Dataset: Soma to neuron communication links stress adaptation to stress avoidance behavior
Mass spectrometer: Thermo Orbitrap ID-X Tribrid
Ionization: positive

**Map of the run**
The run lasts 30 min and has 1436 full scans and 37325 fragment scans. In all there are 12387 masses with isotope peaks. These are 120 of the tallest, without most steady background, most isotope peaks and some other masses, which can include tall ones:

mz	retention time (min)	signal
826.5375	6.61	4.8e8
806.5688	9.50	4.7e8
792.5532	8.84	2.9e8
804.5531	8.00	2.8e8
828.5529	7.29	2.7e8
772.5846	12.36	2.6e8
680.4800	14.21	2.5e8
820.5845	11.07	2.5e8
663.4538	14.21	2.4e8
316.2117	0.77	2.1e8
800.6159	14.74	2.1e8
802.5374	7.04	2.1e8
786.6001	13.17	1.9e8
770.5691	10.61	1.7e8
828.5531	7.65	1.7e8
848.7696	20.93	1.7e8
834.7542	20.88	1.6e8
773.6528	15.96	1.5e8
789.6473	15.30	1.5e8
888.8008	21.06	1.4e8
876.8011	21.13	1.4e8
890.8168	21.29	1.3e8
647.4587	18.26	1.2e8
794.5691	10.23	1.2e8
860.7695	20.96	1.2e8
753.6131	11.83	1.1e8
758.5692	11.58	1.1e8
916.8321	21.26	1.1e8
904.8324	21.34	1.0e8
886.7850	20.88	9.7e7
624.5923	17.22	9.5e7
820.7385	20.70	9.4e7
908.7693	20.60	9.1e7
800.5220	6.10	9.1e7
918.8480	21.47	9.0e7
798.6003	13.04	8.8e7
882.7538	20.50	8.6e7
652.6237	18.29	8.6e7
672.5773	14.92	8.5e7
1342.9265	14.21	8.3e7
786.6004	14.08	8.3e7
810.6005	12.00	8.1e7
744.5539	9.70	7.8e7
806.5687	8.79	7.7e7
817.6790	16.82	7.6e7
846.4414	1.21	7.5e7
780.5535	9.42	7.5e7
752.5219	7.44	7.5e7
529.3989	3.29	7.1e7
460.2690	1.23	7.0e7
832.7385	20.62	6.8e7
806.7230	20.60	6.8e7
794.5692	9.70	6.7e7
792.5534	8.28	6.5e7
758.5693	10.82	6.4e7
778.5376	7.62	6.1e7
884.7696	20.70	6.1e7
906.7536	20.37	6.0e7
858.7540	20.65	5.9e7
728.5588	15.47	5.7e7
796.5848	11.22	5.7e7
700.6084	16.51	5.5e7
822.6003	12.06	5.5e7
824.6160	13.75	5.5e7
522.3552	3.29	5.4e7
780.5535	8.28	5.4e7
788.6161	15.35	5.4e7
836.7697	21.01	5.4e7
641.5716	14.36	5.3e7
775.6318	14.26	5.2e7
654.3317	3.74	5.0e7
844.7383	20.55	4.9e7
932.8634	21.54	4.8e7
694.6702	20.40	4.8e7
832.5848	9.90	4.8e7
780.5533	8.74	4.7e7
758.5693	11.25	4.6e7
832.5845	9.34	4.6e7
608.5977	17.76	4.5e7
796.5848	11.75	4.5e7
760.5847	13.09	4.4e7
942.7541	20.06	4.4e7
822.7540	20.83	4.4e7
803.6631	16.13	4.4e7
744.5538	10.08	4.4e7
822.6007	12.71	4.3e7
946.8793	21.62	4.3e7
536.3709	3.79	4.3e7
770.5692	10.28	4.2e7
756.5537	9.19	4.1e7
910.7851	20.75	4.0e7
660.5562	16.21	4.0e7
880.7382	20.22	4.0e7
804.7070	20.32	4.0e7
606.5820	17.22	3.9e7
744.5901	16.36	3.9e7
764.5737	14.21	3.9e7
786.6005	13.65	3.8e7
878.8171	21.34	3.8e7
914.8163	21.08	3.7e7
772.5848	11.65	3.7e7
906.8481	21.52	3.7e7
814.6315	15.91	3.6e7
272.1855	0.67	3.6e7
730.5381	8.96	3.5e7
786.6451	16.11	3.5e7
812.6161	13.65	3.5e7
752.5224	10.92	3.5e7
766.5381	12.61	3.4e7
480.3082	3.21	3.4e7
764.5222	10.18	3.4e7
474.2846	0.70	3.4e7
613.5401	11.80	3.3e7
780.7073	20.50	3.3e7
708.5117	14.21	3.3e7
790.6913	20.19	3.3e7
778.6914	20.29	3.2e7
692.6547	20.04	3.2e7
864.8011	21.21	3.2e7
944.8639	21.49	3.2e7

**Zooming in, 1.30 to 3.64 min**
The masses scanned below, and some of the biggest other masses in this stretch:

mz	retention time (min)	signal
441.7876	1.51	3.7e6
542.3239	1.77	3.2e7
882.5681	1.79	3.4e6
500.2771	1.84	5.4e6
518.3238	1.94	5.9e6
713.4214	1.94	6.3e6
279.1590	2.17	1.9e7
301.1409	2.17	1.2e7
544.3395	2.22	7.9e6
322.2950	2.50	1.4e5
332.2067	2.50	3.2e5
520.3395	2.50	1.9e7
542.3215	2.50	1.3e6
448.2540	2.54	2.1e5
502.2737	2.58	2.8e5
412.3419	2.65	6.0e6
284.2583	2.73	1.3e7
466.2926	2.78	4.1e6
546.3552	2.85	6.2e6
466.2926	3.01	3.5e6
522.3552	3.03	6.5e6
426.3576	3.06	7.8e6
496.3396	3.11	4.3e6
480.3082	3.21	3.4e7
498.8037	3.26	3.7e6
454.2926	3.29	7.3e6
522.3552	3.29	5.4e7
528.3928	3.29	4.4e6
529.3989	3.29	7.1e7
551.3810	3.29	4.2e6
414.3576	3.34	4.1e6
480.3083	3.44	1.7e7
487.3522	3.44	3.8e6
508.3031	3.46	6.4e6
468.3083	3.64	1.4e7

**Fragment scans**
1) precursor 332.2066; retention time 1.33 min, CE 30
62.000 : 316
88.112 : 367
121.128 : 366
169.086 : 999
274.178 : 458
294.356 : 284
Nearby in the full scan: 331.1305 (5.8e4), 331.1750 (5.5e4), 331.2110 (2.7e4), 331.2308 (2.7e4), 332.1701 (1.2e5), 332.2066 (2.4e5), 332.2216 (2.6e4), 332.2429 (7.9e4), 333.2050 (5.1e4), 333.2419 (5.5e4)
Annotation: Tentative composition C16H30NO6+. This scan alone may not settle the call. (p = 0.71) The spectrum may be mixed.
Peak formulas, by exact mass: 169.086: C9H13O3+; 88.112: C5H14N+

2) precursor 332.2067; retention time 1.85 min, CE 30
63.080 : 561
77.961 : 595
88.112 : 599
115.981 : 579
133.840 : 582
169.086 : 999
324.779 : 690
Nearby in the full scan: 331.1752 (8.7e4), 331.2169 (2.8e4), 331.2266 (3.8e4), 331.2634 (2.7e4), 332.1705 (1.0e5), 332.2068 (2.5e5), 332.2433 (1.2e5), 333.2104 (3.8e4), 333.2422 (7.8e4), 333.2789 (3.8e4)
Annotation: Tentative composition C16H30NO6+. This scan alone may not settle the call. Much of the strong signal is not assigned to this ion. The spectrum may be mixed.

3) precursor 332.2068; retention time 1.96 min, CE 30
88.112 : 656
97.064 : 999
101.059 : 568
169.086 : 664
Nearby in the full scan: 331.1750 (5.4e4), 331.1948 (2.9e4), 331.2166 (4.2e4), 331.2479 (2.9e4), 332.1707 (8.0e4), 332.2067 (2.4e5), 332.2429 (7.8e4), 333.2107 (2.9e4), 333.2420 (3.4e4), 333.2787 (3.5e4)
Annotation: Tentative composition C16H30NO6+. This scan alone may not settle the call. (p = 0.90).
Peak formulas, by exact mass: 169.086: C9H13O3+; 101.059: C5H9O2+; 97.064: C6H9O+; 88.112: C5H14N+

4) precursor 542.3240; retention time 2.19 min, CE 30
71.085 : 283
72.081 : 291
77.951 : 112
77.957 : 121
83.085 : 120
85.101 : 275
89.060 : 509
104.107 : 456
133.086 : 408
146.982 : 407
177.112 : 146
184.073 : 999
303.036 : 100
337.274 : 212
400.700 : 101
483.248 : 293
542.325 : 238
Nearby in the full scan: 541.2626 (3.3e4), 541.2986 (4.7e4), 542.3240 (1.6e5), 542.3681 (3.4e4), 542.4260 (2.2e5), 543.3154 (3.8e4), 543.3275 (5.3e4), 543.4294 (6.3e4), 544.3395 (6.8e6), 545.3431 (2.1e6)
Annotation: A weak lead: LPC 20:5, C28H48NO7P, [M+H]+. (p = 0.60) The spectrum may be mixed.
Peak formulas, by exact mass: 542.325: precursor; 483.248: C25H40O7P+ loss of C3H9N; 337.274: C21H37O3+; 184.073: C5H15NO4P+; 104.107: C5H14NO+; 85.101: C6H13+; 83.085: C6H11+; 72.081: C4H10N+; 71.085: C5H11+

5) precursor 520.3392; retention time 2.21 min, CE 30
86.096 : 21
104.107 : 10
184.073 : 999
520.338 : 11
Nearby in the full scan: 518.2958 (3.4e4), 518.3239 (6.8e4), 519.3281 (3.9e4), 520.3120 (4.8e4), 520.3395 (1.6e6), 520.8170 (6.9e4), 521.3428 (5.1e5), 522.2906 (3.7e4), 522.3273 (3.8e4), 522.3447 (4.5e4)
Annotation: Probably LPC 18:2, C26H50NO7P, as [M+H]+. (p = 0.79).
Peak formulas, by exact mass: 520.338: precursor; 184.073: C5H15NO4P+

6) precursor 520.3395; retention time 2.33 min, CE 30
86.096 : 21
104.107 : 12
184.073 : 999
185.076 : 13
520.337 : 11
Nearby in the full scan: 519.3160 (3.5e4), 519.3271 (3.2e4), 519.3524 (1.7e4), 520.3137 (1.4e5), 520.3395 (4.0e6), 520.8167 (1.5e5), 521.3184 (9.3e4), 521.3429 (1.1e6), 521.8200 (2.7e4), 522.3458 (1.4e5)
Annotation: Probably LPC 18:2, C26H50NO7P, as [M+H]+. (p = 0.84).
Peak formulas, by exact mass: 520.337: precursor; 184.073: C5H15NO4P+

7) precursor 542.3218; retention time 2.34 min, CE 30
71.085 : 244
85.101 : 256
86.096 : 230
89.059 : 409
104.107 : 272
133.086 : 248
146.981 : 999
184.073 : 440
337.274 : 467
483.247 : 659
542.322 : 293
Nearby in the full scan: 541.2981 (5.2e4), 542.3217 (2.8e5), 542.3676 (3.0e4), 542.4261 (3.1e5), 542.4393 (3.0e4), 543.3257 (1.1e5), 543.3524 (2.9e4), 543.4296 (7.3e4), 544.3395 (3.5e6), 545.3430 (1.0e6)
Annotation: Appears at about the same time as scan 5, and the two masses fit one molecule, C26H50NO7P, as [M+H]+ there and [M+Na]+ here. That would make the ion C26H50NNaO7P+.
Peak formulas, by exact mass: 542.322: precursor; 483.247: C23H41NaO7P+ loss of C3H9N; 146.981: C2H5NaO4P+; 104.107: C5H14NO+; 86.096: C5H12N+; 85.101: C6H13+; 71.085: C5H11+

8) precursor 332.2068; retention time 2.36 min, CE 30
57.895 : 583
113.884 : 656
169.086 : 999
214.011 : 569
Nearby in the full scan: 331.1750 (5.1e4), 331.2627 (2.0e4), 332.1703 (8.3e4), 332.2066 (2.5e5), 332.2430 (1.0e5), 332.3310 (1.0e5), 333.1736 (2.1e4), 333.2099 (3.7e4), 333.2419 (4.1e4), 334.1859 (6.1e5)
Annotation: Tentative composition C16H30NO6+. This scan alone may not settle the call. The spectrum may be mixed.

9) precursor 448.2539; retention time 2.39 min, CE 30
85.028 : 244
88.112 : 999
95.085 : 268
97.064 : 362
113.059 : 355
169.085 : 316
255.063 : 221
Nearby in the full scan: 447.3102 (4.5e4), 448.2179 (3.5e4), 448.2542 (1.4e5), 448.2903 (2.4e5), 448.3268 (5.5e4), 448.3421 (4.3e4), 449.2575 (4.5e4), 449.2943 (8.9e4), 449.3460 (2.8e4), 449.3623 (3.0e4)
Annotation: Fragments with one fitting formula: 97.064 C6H9O+, 95.085 C7H11+, 88.112 C5H14N+, 85.028 C4H5O2+. The spectrum may be mixed.

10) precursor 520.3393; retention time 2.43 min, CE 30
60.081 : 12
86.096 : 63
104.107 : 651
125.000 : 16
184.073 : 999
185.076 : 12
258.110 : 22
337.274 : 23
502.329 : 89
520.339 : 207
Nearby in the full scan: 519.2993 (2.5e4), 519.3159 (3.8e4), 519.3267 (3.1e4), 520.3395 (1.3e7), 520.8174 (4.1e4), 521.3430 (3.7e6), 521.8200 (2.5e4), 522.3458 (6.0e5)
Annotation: Level 3: LPC 18:2 | C26H50NO7P | [M+H]+.
Peak formulas, by exact mass: 520.339: precursor; 502.329: C26H49NO6P+ loss of H2O; 184.073: C5H15NO4P+; 104.107: C5H14NO+; 86.096: C5H12N+

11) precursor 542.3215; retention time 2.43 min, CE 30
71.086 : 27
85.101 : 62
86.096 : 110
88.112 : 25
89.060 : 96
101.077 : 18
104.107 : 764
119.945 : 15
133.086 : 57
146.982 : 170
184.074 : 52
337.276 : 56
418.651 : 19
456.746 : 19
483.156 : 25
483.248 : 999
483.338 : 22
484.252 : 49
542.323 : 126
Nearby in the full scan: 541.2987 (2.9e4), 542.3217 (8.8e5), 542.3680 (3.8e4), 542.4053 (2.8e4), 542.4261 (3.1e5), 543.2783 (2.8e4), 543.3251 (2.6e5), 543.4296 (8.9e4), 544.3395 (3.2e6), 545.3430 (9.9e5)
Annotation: This mass peaks at the same time as that of scan 5, and the two masses fit one molecule, C26H50NO7P, as [M+H]+ there and [M+Na]+ here. The ion is then C26H50NNaO7P+.
Peak formulas, by exact mass: 542.323: precursor; 483.248: C23H41NaO7P+ loss of C3H9N; 146.982: C2H5NaO4P+; 104.107: C5H14NO+; 86.096: C5H12N+; 85.101: C6H13+

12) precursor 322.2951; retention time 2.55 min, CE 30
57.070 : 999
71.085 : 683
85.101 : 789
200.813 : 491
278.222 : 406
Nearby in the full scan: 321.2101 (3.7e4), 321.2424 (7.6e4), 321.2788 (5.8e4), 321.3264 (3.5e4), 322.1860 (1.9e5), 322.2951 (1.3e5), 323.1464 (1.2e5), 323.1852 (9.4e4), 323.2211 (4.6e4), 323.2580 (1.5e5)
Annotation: The ion is C17H40NO4+. This ion alone may not settle the call. (p = 0.95).
Peak formulas, by exact mass: 85.101: C6H13+; 71.085: C5H11+; 57.070: C4H9+

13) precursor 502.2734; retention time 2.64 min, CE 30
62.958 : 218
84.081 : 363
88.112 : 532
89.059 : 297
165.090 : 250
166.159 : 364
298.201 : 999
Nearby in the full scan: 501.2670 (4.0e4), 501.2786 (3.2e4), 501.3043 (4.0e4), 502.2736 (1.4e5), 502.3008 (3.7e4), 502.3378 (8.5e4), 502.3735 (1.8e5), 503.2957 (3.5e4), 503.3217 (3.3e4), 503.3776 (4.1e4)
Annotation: Fragments with one fitting formula: 166.159 C11H20N+, 89.059 C4H9O2+, 88.112 C5H14N+, 84.081 C5H10N+. The spectrum may be mixed.

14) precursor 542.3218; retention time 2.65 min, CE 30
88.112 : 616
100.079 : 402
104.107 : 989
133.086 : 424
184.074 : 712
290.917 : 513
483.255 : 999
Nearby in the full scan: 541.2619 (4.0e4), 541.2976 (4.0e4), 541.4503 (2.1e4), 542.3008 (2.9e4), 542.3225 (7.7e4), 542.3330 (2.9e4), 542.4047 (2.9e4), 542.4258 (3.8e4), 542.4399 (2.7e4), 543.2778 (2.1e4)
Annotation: This mass peaks at the same time as that of scan 5, and the two masses fit one molecule, C26H50NO7P, as [M+H]+ there and [M+Na]+ here. The ion is then C26H50NNaO7P+.

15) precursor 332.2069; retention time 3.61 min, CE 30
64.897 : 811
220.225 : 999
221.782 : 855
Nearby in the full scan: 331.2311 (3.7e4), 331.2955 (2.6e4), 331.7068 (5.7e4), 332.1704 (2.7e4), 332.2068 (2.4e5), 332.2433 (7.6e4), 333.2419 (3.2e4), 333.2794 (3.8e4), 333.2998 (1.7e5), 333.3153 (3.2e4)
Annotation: Tentative composition C16H30NO6+. This scan alone may not settle the call.

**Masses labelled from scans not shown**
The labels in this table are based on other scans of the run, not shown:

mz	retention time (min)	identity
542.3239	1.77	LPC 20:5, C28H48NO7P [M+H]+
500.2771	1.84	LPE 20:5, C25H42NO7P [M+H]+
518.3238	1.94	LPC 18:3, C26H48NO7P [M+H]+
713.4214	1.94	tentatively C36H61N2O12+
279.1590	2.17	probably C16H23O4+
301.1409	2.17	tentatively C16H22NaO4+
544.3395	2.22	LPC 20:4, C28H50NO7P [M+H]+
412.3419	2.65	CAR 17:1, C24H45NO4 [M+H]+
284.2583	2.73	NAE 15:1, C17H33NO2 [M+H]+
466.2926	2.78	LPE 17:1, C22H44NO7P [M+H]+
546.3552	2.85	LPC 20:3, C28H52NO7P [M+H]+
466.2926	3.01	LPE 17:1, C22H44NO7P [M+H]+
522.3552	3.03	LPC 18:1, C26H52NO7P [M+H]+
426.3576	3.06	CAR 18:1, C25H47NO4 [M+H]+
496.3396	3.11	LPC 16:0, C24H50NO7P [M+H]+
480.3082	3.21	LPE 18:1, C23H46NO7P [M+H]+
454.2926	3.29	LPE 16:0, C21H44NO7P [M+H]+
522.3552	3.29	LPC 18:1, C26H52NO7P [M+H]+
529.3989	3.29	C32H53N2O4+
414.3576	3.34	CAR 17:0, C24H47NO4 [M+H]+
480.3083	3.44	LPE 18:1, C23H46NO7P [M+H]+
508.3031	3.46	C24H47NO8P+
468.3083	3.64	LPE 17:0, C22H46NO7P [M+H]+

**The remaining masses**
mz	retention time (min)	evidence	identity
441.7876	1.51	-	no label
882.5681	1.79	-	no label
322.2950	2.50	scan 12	probably C17H40NO4+
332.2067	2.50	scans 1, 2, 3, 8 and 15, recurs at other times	tentatively C16H30NO6+ (the spectrum may be mixed) (perhaps background, or a peak's tail)
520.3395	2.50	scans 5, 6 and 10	likely LPC 18:2, C26H50NO7P [M+H]+
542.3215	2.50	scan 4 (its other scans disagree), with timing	tentatively LPC 20:5, C28H48NO7P [M+H]+ (the spectrum may be mixed), though it may just be [M+Na]+ of the molecule that gives 520.3395 (likely LPC 18:2)
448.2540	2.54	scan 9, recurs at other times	no label (perhaps background, or a peak's tail)
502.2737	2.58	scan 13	no label
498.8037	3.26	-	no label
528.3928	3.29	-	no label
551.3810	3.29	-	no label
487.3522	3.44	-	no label